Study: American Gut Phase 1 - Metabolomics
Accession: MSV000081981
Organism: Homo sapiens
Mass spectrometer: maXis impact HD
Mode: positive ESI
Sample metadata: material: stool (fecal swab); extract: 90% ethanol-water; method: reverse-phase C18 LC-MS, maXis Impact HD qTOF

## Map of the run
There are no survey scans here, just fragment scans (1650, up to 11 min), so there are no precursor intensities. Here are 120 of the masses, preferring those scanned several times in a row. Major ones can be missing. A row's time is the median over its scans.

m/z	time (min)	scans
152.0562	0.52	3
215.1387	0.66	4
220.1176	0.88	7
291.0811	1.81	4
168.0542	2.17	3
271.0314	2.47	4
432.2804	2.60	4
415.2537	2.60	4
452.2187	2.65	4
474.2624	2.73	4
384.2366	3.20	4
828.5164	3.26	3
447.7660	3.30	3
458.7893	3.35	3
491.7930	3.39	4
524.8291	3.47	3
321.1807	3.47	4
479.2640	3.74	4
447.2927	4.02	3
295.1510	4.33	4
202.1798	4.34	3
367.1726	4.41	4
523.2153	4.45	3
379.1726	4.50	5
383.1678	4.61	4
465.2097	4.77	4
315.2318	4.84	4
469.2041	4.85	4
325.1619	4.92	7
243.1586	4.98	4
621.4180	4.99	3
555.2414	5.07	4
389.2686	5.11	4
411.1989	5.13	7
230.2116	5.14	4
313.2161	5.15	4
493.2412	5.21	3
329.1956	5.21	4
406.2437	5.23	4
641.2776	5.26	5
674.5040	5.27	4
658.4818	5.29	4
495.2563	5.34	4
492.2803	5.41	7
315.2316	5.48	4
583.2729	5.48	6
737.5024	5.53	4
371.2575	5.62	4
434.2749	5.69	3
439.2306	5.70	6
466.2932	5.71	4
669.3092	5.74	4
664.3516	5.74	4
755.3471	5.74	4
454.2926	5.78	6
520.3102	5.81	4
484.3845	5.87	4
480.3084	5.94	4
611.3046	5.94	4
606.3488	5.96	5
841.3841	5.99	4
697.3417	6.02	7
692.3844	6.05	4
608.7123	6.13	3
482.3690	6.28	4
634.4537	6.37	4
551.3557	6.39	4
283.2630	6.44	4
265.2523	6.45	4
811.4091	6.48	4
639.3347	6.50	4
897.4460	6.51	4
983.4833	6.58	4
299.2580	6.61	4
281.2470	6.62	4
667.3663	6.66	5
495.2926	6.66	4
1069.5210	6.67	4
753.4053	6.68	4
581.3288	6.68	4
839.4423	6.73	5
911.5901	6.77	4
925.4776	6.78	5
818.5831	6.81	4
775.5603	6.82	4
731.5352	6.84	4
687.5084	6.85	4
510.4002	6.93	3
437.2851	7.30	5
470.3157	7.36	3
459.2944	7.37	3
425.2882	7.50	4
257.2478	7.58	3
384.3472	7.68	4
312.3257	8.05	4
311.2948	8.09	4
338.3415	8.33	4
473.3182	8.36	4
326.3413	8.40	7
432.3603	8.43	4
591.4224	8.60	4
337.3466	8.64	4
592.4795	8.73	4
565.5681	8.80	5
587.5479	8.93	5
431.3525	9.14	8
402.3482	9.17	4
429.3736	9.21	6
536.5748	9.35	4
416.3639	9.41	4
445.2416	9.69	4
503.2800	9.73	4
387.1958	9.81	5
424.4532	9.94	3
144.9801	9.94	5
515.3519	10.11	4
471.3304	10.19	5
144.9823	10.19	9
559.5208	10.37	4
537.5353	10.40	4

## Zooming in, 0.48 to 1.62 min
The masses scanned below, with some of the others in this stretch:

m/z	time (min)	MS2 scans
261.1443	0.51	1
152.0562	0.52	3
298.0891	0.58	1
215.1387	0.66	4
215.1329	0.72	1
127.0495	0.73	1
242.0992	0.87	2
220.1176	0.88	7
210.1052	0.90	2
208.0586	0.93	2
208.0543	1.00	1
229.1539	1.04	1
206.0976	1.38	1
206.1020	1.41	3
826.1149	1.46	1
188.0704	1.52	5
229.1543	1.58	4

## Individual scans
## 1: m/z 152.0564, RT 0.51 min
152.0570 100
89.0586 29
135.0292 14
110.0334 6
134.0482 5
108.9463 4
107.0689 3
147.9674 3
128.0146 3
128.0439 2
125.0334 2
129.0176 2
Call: Composition C5H6N5O+; not identified further.

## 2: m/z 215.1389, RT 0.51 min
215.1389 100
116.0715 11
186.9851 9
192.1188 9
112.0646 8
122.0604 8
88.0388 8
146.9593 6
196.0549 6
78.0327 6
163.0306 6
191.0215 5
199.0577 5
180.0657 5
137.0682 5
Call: Composition C10H19N2O3+; not identified further. A better scan would help confirm this.

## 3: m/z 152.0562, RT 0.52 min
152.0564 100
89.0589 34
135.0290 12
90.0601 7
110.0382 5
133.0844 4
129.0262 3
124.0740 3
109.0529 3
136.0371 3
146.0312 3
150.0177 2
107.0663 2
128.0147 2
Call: Composition C5H6N5O+; not identified further.

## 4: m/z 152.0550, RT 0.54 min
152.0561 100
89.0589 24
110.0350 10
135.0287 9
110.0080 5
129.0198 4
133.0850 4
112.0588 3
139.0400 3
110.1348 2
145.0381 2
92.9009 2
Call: Composition C4H10NO5+; not identified further. A better scan would help confirm this.

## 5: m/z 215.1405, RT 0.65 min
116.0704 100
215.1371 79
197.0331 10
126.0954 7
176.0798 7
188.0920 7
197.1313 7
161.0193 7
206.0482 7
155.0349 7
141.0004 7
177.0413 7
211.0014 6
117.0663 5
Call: Likely formula C10H18N2O3 ([M+H]+, ion C10H19N2O3+). A better scan would help confirm this. (p = 0.82).
Annotated peaks:
- 215.1371 precursor
- 117.0663 C4H9N2O2+ (loss of C6H10O)
- 116.0704 C5H10NO2+ (loss of C5H9NO)

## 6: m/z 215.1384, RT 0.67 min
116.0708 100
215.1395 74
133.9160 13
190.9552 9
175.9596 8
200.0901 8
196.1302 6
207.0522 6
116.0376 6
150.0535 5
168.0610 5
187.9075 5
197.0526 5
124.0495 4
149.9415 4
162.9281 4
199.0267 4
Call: Likely formula C10H18N2O3 ([M+H]+, ion C10H19N2O3+). A better scan would help confirm this. (p = 0.88).
Annotated peaks:
- 215.1395 precursor
- 116.0708 C5H10NO2+ (loss of C5H9NO)

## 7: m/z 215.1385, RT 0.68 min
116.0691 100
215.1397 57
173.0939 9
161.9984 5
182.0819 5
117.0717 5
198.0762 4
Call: Composition C10H19N2O3+; not identified further. A better scan would help confirm this. Some main peaks are unassigned, so the spectrum may be mixed.

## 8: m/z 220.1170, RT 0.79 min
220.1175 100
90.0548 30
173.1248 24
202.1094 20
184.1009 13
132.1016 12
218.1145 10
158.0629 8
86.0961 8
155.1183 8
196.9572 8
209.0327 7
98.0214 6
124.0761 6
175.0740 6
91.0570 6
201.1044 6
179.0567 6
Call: Tentatively pantothenic acid, CC(C)(CO)C(O)C(=O)NCCC(=O)O (C9H17NO5, [M+H]+).

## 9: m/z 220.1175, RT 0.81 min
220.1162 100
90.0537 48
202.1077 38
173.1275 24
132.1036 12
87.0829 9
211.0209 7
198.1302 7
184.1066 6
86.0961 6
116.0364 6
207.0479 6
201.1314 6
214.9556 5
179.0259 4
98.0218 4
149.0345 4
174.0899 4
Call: Composition C9H18NO5+; not identified further.

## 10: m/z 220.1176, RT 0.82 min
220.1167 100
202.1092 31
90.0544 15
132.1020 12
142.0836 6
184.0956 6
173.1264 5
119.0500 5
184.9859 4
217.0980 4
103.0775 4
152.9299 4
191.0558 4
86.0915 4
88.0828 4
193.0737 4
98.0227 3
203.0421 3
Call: Composition C9H18NO5+; not identified further.

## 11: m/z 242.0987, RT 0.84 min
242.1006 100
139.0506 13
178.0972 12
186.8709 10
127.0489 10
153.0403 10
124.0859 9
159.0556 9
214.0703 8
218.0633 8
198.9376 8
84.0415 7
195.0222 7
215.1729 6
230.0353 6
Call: Comes out with scan 8, and together they fit one molecule, C9H17NO5, as [M+H]+ there and [M+Na]+ here. The ion is then C9H17NNaO5+.

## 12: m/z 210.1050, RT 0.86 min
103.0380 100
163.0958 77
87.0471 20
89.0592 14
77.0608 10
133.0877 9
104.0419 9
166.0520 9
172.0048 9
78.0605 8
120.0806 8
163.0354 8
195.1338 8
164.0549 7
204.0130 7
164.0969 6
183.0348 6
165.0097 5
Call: Small ions: 120.0806 C8H10N+. No formula scored well. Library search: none.

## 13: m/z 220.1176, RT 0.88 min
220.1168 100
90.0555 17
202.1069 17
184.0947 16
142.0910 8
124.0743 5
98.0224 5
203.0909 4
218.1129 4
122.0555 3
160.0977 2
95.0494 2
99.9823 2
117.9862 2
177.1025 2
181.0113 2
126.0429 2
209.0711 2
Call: Composition C9H18NO5+; not identified further. A better scan would help confirm this.

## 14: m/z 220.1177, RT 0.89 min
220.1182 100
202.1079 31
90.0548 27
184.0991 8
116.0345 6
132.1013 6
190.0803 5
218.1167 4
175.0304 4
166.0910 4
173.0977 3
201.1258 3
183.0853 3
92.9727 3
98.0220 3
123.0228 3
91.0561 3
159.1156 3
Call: [M+H]+ of C9H17NO5, probably pantothenic acid, CC(C)(CO)C(O)C(=O)NCCC(=O)O. (p = 0.86). Class: Organooxygen compounds. A better scan would help confirm this.
Structure candidates for C9H17NO5 [M+H]+, most likely first:
- 0.86 pantothenic acid, CC(C)(CO)C(O)C(=O)NCCC(=O)O
- 0.14 something else
Annotated peaks:
- 220.1182 precursor
- 202.1079 C9H16NO4+ (loss of H2O)
- 132.1013 C6H14NO2+ (loss of C3H4O3)
- 116.0345 C4H6NO3+ (*C(=O)NCCC(=O)O)
- 90.0548 C3H8NO2+

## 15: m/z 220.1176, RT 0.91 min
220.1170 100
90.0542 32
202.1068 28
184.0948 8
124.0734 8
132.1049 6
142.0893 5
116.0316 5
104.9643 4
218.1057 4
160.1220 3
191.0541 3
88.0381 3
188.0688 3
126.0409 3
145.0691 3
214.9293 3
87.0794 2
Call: [M+H]+ of C9H17NO5, probably pantothenic acid, CC(C)(CO)C(O)C(=O)NCCC(=O)O. (p = 0.86). Class: Organooxygen compounds. A better scan would help confirm this.
Structure candidates for C9H17NO5 [M+H]+, most likely first:
- 0.86 pantothenic acid, CC(C)(CO)C(O)C(=O)NCCC(=O)O
- 0.14 something else
Annotated peaks:
- 220.1170 precursor
- 202.1068 C9H16NO4+ (loss of H2O)
- 90.0542 C3H8NO2+
- 88.0381 C3H6NO2+
- 87.0794 C5H11O+

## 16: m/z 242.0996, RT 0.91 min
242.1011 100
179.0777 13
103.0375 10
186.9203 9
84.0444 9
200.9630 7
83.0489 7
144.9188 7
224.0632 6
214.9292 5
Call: Elutes with scan 14, and the two masses fit one molecule, C9H17NO5, as [M+H]+ there and [M+Na]+ here. The ion is then C9H17NNaO5+.

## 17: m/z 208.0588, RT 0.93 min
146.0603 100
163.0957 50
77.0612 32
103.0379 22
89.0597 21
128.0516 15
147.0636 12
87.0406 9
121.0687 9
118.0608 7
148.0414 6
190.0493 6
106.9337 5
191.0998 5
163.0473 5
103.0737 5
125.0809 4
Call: Small ions: 103.0379 C4H7O3+, 89.0597 C4H9O2+. Often a marker: 89.0597 (polyethylene glycol unit); isomers are possible. No formula scored well. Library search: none.

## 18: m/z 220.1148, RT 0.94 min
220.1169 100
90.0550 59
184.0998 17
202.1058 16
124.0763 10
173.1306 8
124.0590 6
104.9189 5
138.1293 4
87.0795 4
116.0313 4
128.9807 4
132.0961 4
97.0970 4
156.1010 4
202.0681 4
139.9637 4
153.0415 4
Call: No formula scored well. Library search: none.

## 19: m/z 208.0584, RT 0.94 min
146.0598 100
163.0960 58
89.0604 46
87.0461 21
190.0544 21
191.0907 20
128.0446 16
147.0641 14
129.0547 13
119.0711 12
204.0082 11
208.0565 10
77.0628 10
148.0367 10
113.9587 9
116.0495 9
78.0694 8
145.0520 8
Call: Small ions: 129.0547 C6H9O3+, 89.0604 C4H9O2+. Often a marker: 89.0604 (polyethylene glycol unit); isomers are possible. No formula scored well. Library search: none.

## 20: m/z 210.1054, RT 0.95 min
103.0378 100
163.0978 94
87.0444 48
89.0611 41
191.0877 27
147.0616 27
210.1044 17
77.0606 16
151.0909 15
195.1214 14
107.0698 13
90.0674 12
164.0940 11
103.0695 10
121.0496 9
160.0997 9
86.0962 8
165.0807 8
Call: Small ions: 103.0378 C4H7O3+. No formula scored well. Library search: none.

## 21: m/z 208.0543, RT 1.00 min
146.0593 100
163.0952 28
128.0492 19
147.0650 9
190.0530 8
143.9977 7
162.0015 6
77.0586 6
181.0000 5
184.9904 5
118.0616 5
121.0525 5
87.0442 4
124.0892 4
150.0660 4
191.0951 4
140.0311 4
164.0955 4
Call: Formula candidates: C9H10N3OS+ 0.54. The first would be C9H9N3OS as [M+H]+. Under C9H10N3OS+: fragments: 150.0660 C7H8N3O+, 146.0593 C9H8NO+, 128.0492 C9H6N+. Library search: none.

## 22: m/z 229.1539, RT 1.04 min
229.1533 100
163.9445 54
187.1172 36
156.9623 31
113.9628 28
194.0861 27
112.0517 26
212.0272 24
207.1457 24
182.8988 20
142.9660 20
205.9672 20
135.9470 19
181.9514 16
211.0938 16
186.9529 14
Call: Tentative composition C11H21N2O3+. A better scan would help confirm this. Some main peaks are unassigned, so the spectrum may be mixed.

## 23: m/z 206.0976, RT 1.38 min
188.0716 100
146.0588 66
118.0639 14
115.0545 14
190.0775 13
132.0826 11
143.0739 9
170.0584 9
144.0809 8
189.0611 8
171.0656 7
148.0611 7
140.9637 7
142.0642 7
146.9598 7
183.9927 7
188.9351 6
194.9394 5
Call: Tentative composition C15H12N+. Possibly formed in the source. Some main peaks are unassigned, so the spectrum may be mixed.

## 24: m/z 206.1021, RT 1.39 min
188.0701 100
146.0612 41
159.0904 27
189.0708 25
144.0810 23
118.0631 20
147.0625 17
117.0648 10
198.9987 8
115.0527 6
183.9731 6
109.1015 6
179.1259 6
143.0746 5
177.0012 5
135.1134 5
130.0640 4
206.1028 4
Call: No formula scored well. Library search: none.

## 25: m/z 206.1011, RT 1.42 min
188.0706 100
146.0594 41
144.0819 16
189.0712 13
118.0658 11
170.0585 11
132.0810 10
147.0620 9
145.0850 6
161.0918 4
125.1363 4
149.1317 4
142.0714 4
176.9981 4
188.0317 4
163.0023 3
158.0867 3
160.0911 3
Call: Small ions: 132.0810 C9H10N+, 118.0658 C8H8N+. No formula scored well. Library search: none.

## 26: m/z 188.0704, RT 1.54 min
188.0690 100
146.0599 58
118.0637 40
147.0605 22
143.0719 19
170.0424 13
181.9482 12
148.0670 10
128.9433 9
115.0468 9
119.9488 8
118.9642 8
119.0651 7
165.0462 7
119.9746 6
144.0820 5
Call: Composition C11H10NO2+; not identified further.

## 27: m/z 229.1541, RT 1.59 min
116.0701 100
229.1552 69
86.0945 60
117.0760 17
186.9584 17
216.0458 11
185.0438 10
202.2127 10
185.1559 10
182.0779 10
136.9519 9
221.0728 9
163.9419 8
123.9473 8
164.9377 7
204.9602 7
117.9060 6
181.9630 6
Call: Likely formula C11H20N2O3 ([M+H]+, ion C11H21N2O3+).

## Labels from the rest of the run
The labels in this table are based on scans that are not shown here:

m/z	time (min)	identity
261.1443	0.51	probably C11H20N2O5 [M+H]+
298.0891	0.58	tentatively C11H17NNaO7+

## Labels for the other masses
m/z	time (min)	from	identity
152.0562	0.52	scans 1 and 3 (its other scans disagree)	probably C5H6N5O+
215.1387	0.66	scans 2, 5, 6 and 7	probably C10H18N2O3 [M+H]+
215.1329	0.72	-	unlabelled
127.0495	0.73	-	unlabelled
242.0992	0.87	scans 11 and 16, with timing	probably [M+Na]+ of the molecule that gives 220.1176 (likely pantothenic acid)
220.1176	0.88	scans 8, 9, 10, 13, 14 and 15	likely pantothenic acid, C9H17NO5 [M+H]+
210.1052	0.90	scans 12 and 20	unlabelled
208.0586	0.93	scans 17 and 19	unlabelled
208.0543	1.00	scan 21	unlabelled
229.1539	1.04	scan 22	tentatively C11H21N2O3+ (the spectrum may be mixed)
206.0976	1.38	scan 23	tentatively C15H12N+ (the spectrum may be mixed)
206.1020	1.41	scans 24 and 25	unlabelled
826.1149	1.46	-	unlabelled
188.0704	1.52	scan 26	probably C11H10NO2+
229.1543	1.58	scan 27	probably C11H20N2O3 [M+H]+

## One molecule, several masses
- At 0.88 min, 2 masses probably come from one molecule, likely pantothenic acid (C9H17NO5): 220.1176 [M+H]+ and 242.0992 [M+Na]+.